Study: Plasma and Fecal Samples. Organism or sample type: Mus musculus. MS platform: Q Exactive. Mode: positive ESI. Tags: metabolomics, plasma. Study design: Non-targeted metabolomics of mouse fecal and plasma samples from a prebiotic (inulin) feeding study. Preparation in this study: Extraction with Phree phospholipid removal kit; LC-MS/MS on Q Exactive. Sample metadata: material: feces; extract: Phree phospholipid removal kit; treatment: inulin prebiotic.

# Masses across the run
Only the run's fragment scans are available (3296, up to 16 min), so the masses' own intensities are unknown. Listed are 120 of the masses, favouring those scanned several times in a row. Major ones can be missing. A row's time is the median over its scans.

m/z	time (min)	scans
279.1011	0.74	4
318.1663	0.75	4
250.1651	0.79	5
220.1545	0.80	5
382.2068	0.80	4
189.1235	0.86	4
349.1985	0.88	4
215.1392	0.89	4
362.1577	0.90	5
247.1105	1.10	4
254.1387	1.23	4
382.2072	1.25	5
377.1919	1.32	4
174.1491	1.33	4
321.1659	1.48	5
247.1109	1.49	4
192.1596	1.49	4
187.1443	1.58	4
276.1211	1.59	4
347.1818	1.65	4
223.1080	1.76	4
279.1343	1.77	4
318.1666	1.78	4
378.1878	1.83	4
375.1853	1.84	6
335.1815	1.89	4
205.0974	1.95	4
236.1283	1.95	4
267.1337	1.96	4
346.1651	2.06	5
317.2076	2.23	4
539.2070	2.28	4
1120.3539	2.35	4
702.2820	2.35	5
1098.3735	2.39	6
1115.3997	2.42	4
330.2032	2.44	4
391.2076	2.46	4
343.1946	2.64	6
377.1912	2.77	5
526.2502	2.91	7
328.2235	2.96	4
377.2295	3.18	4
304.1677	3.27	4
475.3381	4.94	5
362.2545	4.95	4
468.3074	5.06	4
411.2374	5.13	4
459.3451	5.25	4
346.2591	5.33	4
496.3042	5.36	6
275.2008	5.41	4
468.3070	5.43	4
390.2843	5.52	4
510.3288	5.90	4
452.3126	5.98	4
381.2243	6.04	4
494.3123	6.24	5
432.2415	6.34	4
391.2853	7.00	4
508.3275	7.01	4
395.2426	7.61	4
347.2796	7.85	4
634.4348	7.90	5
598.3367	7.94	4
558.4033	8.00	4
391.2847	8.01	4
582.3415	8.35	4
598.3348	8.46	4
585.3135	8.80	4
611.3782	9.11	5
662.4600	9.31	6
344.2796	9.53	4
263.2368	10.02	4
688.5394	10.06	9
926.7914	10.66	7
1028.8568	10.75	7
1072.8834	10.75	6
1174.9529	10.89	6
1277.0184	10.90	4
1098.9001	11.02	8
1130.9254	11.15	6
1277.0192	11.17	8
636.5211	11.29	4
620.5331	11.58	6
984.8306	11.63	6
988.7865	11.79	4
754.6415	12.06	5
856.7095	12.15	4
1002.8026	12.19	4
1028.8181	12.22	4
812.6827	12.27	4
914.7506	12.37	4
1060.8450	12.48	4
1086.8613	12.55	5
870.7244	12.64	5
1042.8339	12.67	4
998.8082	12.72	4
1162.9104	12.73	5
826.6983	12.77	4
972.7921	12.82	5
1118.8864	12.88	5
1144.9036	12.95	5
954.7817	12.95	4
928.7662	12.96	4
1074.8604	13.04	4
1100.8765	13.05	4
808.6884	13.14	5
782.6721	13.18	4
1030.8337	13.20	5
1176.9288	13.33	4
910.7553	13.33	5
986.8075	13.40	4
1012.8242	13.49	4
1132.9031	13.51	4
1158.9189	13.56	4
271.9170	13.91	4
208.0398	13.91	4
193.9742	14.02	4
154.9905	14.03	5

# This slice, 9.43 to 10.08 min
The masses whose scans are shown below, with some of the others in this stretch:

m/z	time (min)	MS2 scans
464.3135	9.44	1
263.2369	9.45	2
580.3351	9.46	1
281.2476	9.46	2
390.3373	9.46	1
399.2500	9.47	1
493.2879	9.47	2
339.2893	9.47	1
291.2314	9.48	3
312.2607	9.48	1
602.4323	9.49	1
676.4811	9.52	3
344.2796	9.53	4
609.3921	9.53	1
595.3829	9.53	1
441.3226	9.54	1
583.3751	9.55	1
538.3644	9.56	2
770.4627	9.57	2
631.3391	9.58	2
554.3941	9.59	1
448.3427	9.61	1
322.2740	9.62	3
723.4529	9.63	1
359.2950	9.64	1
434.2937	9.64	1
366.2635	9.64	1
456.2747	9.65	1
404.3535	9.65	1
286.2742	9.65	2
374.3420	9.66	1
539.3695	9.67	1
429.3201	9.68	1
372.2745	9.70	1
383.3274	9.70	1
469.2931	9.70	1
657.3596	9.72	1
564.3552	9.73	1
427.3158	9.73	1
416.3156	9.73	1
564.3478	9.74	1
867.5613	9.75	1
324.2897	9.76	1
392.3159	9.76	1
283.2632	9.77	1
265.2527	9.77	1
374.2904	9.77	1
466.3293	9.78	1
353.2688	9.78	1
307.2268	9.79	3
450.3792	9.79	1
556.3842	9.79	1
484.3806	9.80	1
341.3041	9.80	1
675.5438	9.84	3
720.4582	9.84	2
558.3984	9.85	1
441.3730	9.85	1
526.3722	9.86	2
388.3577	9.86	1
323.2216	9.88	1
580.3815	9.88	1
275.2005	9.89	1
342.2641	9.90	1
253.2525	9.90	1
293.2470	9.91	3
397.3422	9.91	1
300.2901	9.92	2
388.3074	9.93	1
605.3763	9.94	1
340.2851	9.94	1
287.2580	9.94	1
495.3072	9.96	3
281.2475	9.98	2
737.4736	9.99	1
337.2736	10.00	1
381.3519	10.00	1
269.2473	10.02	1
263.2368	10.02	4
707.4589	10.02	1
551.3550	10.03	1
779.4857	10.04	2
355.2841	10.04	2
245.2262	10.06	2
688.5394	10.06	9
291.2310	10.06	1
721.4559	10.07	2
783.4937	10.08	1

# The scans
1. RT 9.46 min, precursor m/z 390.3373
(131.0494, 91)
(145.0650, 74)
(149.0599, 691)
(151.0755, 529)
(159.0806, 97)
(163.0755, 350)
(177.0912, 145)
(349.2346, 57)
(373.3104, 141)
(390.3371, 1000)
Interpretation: Composition C25H44NO2+; not identified further. Confidence 1.00. Class: Carboxylic acids and derivatives.
Peak formulas, by exact mass: 131.0494 C9H7O+; 145.0650 C10H9O+; 149.0599 C9H9O2+; 151.0755 C9H11O2+; 159.0806 C11H11O+; 163.0755 C10H11O2+; 177.0912 C11H13O2+; 373.3104 C25H41O2+ (loss of NH3); 390.3371 C25H44NO2+ precursor

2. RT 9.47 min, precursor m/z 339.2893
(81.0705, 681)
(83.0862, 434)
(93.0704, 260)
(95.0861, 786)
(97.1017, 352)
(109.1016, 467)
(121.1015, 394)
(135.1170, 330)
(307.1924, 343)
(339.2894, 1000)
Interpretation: Composition C21H39O3+; not identified further. Confidence 1.00. Class: Glycerolipids.
Peak formulas, by exact mass: 81.0705 C6H9+; 83.0862 C6H11+; 93.0704 C7H9+; 95.0861 C7H11+; 97.1017 C7H13+; 109.1016 C8H13+; 121.1015 C9H13+; 135.1170 C10H15+; 339.2894 C21H39O3+ precursor

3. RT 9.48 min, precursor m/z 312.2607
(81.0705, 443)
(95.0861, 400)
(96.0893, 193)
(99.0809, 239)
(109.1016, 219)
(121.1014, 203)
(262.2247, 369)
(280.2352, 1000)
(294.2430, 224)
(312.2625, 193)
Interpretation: Best ion formula, uncertain: C19H35O3+. What was isolated is the M+1 isotope of that ion.

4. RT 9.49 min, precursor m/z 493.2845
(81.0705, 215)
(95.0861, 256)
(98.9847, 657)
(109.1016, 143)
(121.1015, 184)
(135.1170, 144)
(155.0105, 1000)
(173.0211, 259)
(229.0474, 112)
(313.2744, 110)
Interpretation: Small ions: 135.1170 C10H15+, 121.1015 C9H13+, 109.1016 C8H13+, 95.0861 C7H11+, 81.0705 C6H9+.

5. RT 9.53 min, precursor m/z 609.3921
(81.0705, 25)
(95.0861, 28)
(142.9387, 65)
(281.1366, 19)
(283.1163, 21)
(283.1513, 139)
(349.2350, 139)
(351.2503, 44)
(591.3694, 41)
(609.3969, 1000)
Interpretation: Small ions: 95.0861 C7H11+, 81.0705 C6H9+.

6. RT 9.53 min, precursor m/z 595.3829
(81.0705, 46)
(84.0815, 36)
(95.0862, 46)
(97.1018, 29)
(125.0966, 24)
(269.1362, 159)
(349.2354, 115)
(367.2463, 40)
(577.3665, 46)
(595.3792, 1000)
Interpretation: Small ions: 125.0966 C8H13O+, 97.1018 C7H13+, 95.0862 C7H11+, 84.0815 C5H10N+, 81.0705 C6H9+.

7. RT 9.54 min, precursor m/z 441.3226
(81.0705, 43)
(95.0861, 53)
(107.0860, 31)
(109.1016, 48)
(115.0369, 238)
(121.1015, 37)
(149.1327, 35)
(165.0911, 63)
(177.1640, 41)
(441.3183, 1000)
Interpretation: Small ions: 149.1327 C11H17+, 121.1015 C9H13+, 109.1016 C8H13+, 107.0860 C8H11+, 95.0861 C7H11+, 81.0705 C6H9+.

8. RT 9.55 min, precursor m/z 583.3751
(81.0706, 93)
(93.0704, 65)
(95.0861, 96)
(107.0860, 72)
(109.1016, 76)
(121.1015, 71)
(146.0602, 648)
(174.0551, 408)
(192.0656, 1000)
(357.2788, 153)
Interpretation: Likely formula C34H47NO6 ([M+NH4]+, ion C34H51N2O6+). Confidence 0.78.
Ranked candidates for C34H47NO6 [M+NH4]+: CC(CCC(=O)O)C1CCC2C3C(O)CC4CC(OC(=O)CC5C(=O)Nc6ccccc65)CCC4(C)C3CCC12C (in silico), p=0.13; CC(CCC(=O)O)C1CCC2C3CC(O)C4CC(OC(=O)CC5C(=O)Nc6ccccc65)CCC4(C)C3CCC12C (in silico), p=0.07; none of these, p=0.80
Peak formulas, by exact mass: 81.0706 C6H9+; 93.0704 C7H9+; 95.0861 C7H11+; 107.0860 C8H11+; 109.1016 C8H13+; 121.1015 C9H13+; 146.0602 C9H8NO+; 174.0551 C10H8NO2+; 192.0656 C10H10NO3+; 357.2788 C24H37O2+

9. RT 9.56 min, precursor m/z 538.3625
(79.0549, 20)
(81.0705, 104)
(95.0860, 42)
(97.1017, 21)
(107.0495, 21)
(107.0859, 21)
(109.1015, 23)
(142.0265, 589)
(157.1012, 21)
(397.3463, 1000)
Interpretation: C30H53NO5P+ fits the precursor's mass; [M+H]+ of C30H52NO5P. Structure not assigned.
Peak formulas, by exact mass: 81.0705 C6H9+; 95.0860 C7H11+; 142.0265 C2H9NO4P+; 397.3463 C28H45O+

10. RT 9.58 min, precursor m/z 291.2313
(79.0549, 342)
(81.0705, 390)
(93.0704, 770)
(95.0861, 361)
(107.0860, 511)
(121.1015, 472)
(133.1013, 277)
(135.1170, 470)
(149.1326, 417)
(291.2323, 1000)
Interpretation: Composition C19H31O2+; not identified further. Confidence 1.00. Class: Fatty Acyls.
Peak formulas, by exact mass: 79.0549 C6H7+; 81.0705 C6H9+; 93.0704 C7H9+; 95.0861 C7H11+; 107.0860 C8H11+; 121.1015 C9H13+; 133.1013 C10H13+; 135.1170 C10H15+; 149.1326 C11H17+; 291.2323 C19H31O2+ precursor

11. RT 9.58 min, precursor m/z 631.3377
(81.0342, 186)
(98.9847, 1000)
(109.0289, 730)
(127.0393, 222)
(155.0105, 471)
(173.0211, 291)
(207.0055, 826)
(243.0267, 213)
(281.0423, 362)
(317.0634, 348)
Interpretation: Small ions: 127.0393 C6H7O3+, 109.0289 C6H5O2+, 81.0342 C5H5O+.

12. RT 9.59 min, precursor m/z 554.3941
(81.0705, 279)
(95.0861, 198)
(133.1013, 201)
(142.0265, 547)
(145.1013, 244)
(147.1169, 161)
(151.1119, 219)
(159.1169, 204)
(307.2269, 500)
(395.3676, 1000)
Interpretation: Small ions: 159.1169 C12H15+, 147.1169 C11H15+, 145.1013 C11H13+, 133.1013 C10H13+, 95.0861 C7H11+, 81.0705 C6H9+. Candidate ion formulas, none certain: C33H52N3O4+, score 0.10.

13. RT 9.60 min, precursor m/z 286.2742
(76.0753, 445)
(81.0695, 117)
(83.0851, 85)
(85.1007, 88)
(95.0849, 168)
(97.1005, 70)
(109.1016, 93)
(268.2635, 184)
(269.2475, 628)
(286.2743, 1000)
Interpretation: Likely Pentadecanoyl Ethanolamide, CCCCCCCCCCCCCCC(=O)NCCO or a close isomer (C17H35NO2, [M+H]+). Confidence 0.78.
Ranked candidates for C17H35NO2 [M+H]+: Pentadecanoyl Ethanolamide, CCCCCCCCCCCCCCC(=O)NCCO, p=0.10; none of these, p=0.90
Peak formulas, by exact mass: 76.0753 C3H10NO+; 81.0695 C6H9+; 83.0851 C6H11+; 85.1007 C6H13+; 95.0849 C7H11+; 97.1005 C7H13+; 109.1016 C8H13+; 268.2635 C17H34NO+ (loss of H2O); 269.2475 C17H33O2+ (loss of NH3); 286.2743 C17H36NO2+ precursor

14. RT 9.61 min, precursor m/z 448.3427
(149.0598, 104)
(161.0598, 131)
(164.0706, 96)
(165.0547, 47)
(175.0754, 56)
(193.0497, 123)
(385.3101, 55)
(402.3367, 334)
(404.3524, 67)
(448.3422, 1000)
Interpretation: Composition C27H46NO4+; not identified further. Confidence 0.99.
Peak formulas, by exact mass: 149.0598 C9H9O2+; 161.0598 C10H9O2+; 164.0706 C9H10NO2+; 165.0547 C9H9O3+; 175.0754 C11H11O2+; 193.0497 C10H9O4+; 385.3101 C26H41O2+ (loss of CH5NO2); 402.3367 C26H44NO2+ (loss of CH2O2); 404.3524 C26H46NO2+ (loss of CO2); 448.3422 C27H46NO4+ precursor

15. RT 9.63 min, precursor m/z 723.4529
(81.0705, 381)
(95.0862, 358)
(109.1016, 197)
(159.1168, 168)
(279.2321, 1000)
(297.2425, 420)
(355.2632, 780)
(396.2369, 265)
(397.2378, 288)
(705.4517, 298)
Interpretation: Small ions: 159.1168 C12H15+, 109.1016 C8H13+, 95.0862 C7H11+, 81.0705 C6H9+. Candidate ion formulas, none certain: C36H67O14+, score 0.50.

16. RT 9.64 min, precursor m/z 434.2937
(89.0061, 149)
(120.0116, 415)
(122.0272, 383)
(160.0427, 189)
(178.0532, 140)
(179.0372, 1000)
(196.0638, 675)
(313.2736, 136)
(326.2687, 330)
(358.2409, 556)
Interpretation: [M+H]+ of C22H43NO5S; a weak lead is CCCCCCCCCCCCCCCC(=O)NC(CSCC(O)CO)C(=O)O or something close to it. Confidence 0.50. Class: Carboxylic acids and derivatives.
Peak formulas, by exact mass: 89.0061 C3H5OS+; 120.0116 C3H6NO2S+; 122.0272 C3H8NO2S+; 160.0427 C6H10NO2S+; 178.0532 C6H12NO3S+; 179.0372 C6H11O4S+; 196.0638 C6H14NO4S+; 313.2736 C19H37O3+; 326.2687 C19H36NO3+; 358.2409 C19H36NO3S+ (loss of C3H8O2)

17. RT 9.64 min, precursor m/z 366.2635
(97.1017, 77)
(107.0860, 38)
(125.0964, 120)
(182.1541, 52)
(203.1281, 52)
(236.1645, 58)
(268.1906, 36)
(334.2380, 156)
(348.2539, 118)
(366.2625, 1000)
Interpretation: Composition C21H36NO4+; not identified further. Confidence 0.98.
Peak formulas, by exact mass: 97.1017 C7H13+; 107.0860 C8H11+; 125.0964 C8H13O+; 182.1541 C11H20NO+; 203.1281 C10H19O4+; 236.1645 C14H22NO2+; 268.1906 C15H26NO3+ (loss of C6H10O); 334.2380 C20H32NO3+ (loss of CH4O); 348.2539 C21H34NO3+ (loss of H2O); 366.2625 C21H36NO4+ precursor

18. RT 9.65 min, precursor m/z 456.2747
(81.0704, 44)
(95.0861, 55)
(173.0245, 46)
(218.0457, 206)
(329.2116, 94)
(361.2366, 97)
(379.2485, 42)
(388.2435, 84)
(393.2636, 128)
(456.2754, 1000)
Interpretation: Elutes with scan 16, and the two masses fit one molecule, C22H43NO5S, as [M+H]+ there and [M+Na]+ here. So this ion is probably C22H43NNaO5S+.
Ranked candidates for C22H43NO5S [M+Na]+: CCCCCCCCCCCCCCCC(=O)NC(CSCC(O)CO)C(=O)O, p=0.22; none of these, p=0.78
Peak formulas, by exact mass: 81.0704 C6H9+; 95.0861 C7H11+; 329.2116 C16H34NaO3S+; 393.2636 C21H38NaO5+ (loss of CH5NS); 456.2754 C22H43NNaO5S+ precursor

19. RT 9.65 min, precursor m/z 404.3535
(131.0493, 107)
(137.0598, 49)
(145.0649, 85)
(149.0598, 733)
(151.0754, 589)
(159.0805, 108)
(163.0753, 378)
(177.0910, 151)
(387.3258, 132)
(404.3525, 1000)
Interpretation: Composition C26H46NO2+; not identified further. Confidence 1.00. Class: Carboxylic acids and derivatives.
Peak formulas, by exact mass: 131.0493 C9H7O+; 137.0598 C8H9O2+; 145.0649 C10H9O+; 149.0598 C9H9O2+; 151.0754 C9H11O2+; 159.0805 C11H11O+; 163.0753 C10H11O2+; 177.0910 C11H13O2+; 387.3258 C26H43O2+ (loss of NH3); 404.3525 C26H46NO2+ precursor

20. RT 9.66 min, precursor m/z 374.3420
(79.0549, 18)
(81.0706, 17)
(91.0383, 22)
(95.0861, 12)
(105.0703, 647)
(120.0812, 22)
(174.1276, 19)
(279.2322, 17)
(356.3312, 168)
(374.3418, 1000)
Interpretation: Likely formula C25H43NO ([M+H]+, ion C25H44NO+). Confidence 0.94. Class: Fatty Acyls.
Peak formulas, by exact mass: 105.0703 C8H9+; 356.3312 C25H42N+ (loss of H2O); 374.3418 C25H44NO+ precursor

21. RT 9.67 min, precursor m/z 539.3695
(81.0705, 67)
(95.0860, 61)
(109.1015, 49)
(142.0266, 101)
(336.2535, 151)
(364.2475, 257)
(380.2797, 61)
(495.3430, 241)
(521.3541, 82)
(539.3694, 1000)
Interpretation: Small ions: 109.1015 C8H13+, 95.0860 C7H11+, 81.0705 C6H9+. Candidate ion formulas, none certain: C29H51N2O7+, score 0.33.

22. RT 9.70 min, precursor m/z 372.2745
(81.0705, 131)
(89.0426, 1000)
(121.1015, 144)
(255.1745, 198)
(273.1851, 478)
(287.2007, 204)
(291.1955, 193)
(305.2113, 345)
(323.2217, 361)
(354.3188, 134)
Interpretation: Likely formula C20H34O5 ([M+NH4]+, ion C20H38NO5+). Confidence 0.97.
Peak formulas, by exact mass: 81.0705 C6H9+; 121.1015 C9H13+; 255.1745 C18H23O+; 273.1851 C18H25O2+; 287.2007 C19H27O2+; 291.1955 C18H27O3+; 305.2113 C19H29O3+; 323.2217 C19H31O4+

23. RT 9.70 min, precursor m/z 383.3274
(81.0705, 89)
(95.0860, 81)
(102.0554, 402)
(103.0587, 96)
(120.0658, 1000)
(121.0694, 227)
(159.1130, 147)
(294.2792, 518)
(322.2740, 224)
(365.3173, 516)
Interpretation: Formula C22H42N2O3 ([M+H]+), rings plus double bonds: 3. No structure assigned.
Peak formulas, by exact mass: 81.0705 C6H9+; 95.0860 C7H11+; 102.0554 C4H8NO2+; 120.0658 C4H10NO3+; 159.1130 C7H15N2O2+; 294.2792 C19H36NO+ (loss of C3H7NO2); 322.2740 C20H36NO2+ (loss of C2H7NO); 365.3173 C22H41N2O2+ (loss of H2O)

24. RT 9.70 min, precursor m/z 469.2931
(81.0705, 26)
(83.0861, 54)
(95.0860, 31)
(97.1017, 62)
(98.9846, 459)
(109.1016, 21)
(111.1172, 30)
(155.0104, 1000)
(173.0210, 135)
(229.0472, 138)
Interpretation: Lipid LPG O-16:1 (C22H45O8P, [M+H]+); chains and positions are not fixed. Confidence 0.92.
Peak formulas, by exact mass: 83.0861 C6H11+; 97.1017 C7H13+; 98.9846 H4O4P+; 155.0104 C3H8O5P+; 173.0210 C3H10O6P+; 229.0472 C6H14O7P+

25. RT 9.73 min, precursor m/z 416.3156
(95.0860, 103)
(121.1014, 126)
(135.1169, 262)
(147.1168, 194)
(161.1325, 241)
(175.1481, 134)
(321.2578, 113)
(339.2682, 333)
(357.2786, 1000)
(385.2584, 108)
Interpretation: Composition C26H42NO3+; not identified further. Confidence 0.96. Class: Steroids and steroid derivatives.
Peak formulas, by exact mass: 95.0860 C7H11+; 121.1014 C9H13+; 135.1169 C10H15+; 147.1168 C11H15+; 161.1325 C12H17+; 175.1481 C13H19+; 321.2578 C24H33+; 339.2682 C24H35O+ (loss of C2H7NO2); 357.2786 C24H37O2+ (loss of C2H5NO)

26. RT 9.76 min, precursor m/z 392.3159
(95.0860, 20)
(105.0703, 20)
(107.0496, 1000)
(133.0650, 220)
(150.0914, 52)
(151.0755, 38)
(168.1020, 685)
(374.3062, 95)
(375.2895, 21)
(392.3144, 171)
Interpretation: Likely formula C24H41NO3 ([M+H]+, ion C24H42NO3+). Confidence 0.99. Class: Benzene and substituted derivatives.
Ranked candidates for C24H41NO3 [M+H]+: CCCCCCCCCCCCCCC(=O)NC(CO)Cc1ccc(O)cc1 (in silico), p=0.16; none of these, p=0.84
Peak formulas, by exact mass: 107.0496 C7H7O+; 133.0650 C9H9O+; 150.0914 C9H12NO+; 168.1020 C9H14NO2+; 374.3062 C24H40NO2+ (loss of H2O); 392.3144 C24H42NO3+ precursor

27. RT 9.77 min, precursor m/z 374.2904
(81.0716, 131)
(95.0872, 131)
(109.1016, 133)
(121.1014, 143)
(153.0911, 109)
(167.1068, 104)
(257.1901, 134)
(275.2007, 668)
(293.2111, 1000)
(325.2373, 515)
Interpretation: Likely formula C20H36O5 ([M+NH4]+, ion C20H40NO5+). Confidence 0.96.
Peak formulas, by exact mass: 109.1016 C8H13+; 121.1014 C9H13+; 153.0911 C9H13O2+; 167.1068 C10H15O2+; 257.1901 C18H25O+; 275.2007 C18H27O2+; 293.2111 C18H29O3+; 325.2373 C19H33O4+

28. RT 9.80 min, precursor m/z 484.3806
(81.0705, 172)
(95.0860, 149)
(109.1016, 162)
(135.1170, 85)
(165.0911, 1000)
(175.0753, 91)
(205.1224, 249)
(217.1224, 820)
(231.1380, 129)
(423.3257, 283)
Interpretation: Best ion formula, uncertain: C31H50NO3+. Confidence 0.67.
Peak formulas, by exact mass: 81.0705 C6H9+; 95.0860 C7H11+; 109.1016 C8H13+; 135.1170 C10H15+; 165.0911 C10H13O2+; 175.0753 C11H11O2+; 205.1224 C13H17O2+; 217.1224 C14H17O2+; 231.1380 C15H19O2+; 423.3257 C29H43O2+ (loss of C2H7NO)

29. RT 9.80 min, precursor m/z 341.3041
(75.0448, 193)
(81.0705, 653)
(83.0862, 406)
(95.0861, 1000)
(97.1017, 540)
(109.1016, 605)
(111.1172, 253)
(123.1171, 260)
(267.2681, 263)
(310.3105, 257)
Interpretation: Best ion formula, uncertain: C21H41O3+. Another ion of the same compound would help confirm this. Confidence 0.64.
Peak formulas, by exact mass: 75.0448 C3H7O2+; 81.0705 C6H9+; 83.0862 C6H11+; 95.0861 C7H11+; 97.1017 C7H13+; 109.1016 C8H13+; 111.1172 C8H15+; 123.1171 C9H15+; 267.2681 C18H35O+ (loss of C3H6O2)

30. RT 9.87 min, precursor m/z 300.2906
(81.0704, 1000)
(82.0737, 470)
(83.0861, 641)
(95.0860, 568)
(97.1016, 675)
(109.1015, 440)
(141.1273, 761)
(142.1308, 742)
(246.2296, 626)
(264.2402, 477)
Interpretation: Composition C18H38NO2+; not identified further.

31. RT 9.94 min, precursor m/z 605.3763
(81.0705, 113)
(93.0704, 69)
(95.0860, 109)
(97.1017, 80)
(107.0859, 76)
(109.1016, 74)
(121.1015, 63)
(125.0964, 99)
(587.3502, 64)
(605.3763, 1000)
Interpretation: Small ions: 125.0964 C8H13O+, 121.1015 C9H13+, 109.1016 C8H13+, 107.0859 C8H11+, 97.1017 C7H13+, 95.0860 C7H11+, 93.0704 C7H9+, 81.0705 C6H9+. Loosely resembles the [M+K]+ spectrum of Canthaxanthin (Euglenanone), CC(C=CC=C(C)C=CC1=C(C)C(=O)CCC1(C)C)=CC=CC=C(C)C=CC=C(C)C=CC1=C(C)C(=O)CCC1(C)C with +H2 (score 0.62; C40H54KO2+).

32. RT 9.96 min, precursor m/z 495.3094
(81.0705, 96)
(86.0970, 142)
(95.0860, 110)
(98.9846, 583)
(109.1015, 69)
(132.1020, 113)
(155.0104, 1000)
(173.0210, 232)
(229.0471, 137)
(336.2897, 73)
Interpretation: Small ions: 109.1015 C8H13+, 95.0860 C7H11+, 86.0970 C5H12N+, 81.0705 C6H9+.

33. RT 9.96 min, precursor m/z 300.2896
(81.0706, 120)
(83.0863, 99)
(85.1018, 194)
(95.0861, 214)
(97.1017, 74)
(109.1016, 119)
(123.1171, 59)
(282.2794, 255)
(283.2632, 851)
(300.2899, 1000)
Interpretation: Likely Palmitoylethanolamide, CCCCCCCCCCCCCCCC(=O)NCCO or a close isomer (C18H37NO2, [M+H]+). Confidence 0.76. Class: Organonitrogen compounds.
Peak formulas, by exact mass: 81.0706 C6H9+; 83.0863 C6H11+; 85.1018 C6H13+; 95.0861 C7H11+; 97.1017 C7H13+; 109.1016 C8H13+; 123.1171 C9H15+; 282.2794 C18H36NO+ (loss of H2O); 283.2632 C18H35O2+ (loss of NH3); 300.2899 C18H38NO2+ precursor

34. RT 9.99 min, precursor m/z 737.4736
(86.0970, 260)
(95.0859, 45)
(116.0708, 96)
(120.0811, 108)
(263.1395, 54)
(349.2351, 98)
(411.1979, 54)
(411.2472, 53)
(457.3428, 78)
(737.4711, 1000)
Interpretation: Small ions: 120.0811 C8H10N+, 116.0708 C5H10NO2+, 95.0859 C7H11+, 86.0970 C5H12N+.

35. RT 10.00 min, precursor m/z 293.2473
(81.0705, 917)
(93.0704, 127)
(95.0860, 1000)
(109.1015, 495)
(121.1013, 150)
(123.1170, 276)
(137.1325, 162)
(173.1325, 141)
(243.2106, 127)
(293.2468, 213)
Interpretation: Likely formula C19H32O2 ([M+H]+, ion C19H33O2+). Confidence 0.93. Class: Fatty Acyls.
Peak formulas, by exact mass: 81.0705 C6H9+; 93.0704 C7H9+; 95.0860 C7H11+; 109.1015 C8H13+; 121.1013 C9H13+; 123.1170 C9H15+; 137.1325 C10H17+; 243.2106 C18H27+; 293.2468 C19H33O2+ precursor

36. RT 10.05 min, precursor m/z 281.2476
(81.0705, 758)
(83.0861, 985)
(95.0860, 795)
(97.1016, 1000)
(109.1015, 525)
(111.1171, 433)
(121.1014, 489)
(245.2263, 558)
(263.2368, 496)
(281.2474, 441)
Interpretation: Composition C18H33O2+; not identified further. Confidence 1.00. Class: Fatty Acyls.
Peak formulas, by exact mass: 81.0705 C6H9+; 83.0861 C6H11+; 95.0860 C7H11+; 97.1016 C7H13+; 109.1015 C8H13+; 111.1171 C8H15+; 121.1014 C9H13+; 245.2263 C18H29+ (loss of 2 H2O); 263.2368 C18H31O+ (loss of H2O); 281.2474 C18H33O2+ precursor

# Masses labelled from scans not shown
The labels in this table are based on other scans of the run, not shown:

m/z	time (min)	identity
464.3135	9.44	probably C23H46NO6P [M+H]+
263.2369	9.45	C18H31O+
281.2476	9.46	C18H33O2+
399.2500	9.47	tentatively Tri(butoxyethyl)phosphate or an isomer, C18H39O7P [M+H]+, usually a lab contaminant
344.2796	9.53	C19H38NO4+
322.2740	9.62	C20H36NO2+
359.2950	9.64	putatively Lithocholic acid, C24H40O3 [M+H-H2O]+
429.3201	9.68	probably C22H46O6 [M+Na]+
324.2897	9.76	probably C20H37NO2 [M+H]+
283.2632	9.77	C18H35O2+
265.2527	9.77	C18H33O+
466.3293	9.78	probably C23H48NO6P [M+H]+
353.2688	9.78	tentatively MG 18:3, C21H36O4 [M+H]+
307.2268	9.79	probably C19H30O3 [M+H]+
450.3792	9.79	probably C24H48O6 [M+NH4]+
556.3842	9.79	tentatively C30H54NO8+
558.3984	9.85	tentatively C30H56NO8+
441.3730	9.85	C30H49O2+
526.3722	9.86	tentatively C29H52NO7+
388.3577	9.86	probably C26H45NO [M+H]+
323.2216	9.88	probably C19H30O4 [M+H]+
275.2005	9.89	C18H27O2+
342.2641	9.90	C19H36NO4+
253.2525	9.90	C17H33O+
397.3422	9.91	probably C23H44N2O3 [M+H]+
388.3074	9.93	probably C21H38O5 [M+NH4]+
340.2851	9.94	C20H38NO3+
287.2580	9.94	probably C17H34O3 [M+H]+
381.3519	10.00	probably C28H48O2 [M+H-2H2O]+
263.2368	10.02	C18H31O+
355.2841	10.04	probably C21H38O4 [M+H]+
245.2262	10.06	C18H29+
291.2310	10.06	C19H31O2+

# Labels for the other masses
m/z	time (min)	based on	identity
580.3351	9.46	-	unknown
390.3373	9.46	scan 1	C25H44NO2+
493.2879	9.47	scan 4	unknown
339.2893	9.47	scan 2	C21H39O3+
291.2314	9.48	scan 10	C19H31O2+
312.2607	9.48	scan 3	perhaps an isotope peak of C19H35O3+
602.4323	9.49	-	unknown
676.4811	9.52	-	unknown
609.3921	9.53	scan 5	unknown
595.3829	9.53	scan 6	unknown
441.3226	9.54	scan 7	unknown
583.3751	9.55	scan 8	probably C34H47NO6 [M+NH4]+
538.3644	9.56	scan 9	probably C30H52NO5P [M+H]+
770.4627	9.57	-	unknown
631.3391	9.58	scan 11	unknown
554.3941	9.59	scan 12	unknown
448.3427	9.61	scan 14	C27H46NO4+
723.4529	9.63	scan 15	unknown
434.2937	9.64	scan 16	tentatively CCCCCCCCCCCCCCCC(=O)NC(CSCC(O)CO)C(=O)O or an isomer, C22H43NO5S [M+H]+
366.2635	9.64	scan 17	C21H36NO4+
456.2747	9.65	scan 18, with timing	probably [M+Na]+ of the molecule that gives 434.2937 (tentatively CCCCCCCCCCCCCCCC(=O)NC(CSCC(O)CO)C(=O)O or an isomer)
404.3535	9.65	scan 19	C26H46NO2+
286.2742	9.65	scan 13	likely Pentadecanoyl Ethanolamide or an isomer, C17H35NO2 [M+H]+
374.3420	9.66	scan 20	probably C25H43NO [M+H]+
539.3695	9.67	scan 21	unknown
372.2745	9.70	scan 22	probably C20H34O5 [M+NH4]+
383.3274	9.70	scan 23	probably C22H42N2O3 [M+H]+
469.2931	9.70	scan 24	LPG O-16:1, C22H45O8P [M+H]+
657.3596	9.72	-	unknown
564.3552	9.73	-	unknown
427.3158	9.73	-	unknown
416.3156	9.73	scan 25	C26H42NO3+
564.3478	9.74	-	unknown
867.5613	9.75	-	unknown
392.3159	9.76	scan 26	probably C24H41NO3 [M+H]+
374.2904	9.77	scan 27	probably C20H36O5 [M+NH4]+
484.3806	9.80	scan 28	tentatively C31H50NO3+
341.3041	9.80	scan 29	tentatively C21H41O3+
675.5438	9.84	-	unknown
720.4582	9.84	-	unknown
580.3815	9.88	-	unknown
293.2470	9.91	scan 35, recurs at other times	probably C19H32O2 [M+H]+ (perhaps background, or a peak's tail)
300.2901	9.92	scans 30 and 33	likely Palmitoylethanolamide or an isomer, C18H37NO2 [M+H]+
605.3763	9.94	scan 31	unknown
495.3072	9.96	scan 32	unknown
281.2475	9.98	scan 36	C18H33O2+
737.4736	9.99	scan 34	unknown
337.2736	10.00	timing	probably [M+H-H2O]+ of the molecule that gives 355.2841 (C21H38O4)
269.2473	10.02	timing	probably [M+H-H2O]+ of the molecule that gives 287.2580 (C17H34O3)
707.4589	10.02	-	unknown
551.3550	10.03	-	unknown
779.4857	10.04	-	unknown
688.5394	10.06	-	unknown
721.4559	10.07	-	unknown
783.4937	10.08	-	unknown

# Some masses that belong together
- At 9.64 min, 2 masses probably come from one molecule, tentatively CCCCCCCCCCCCCCCC(=O)NC(CSCC(O)CO)C(=O)O or an isomer (C22H43NO5S): 434.2937 [M+H]+ and 456.2747 [M+Na]+.
- At 9.94 min, 2 masses probably come from one molecule, C17H34O3: 287.2580 [M+H]+ and 269.2473 [M+H-H2O]+.
- At 10.04 min, 2 masses probably come from one molecule, C21H38O4: 355.2841 [M+H]+ and 337.2736 [M+H-H2O]+.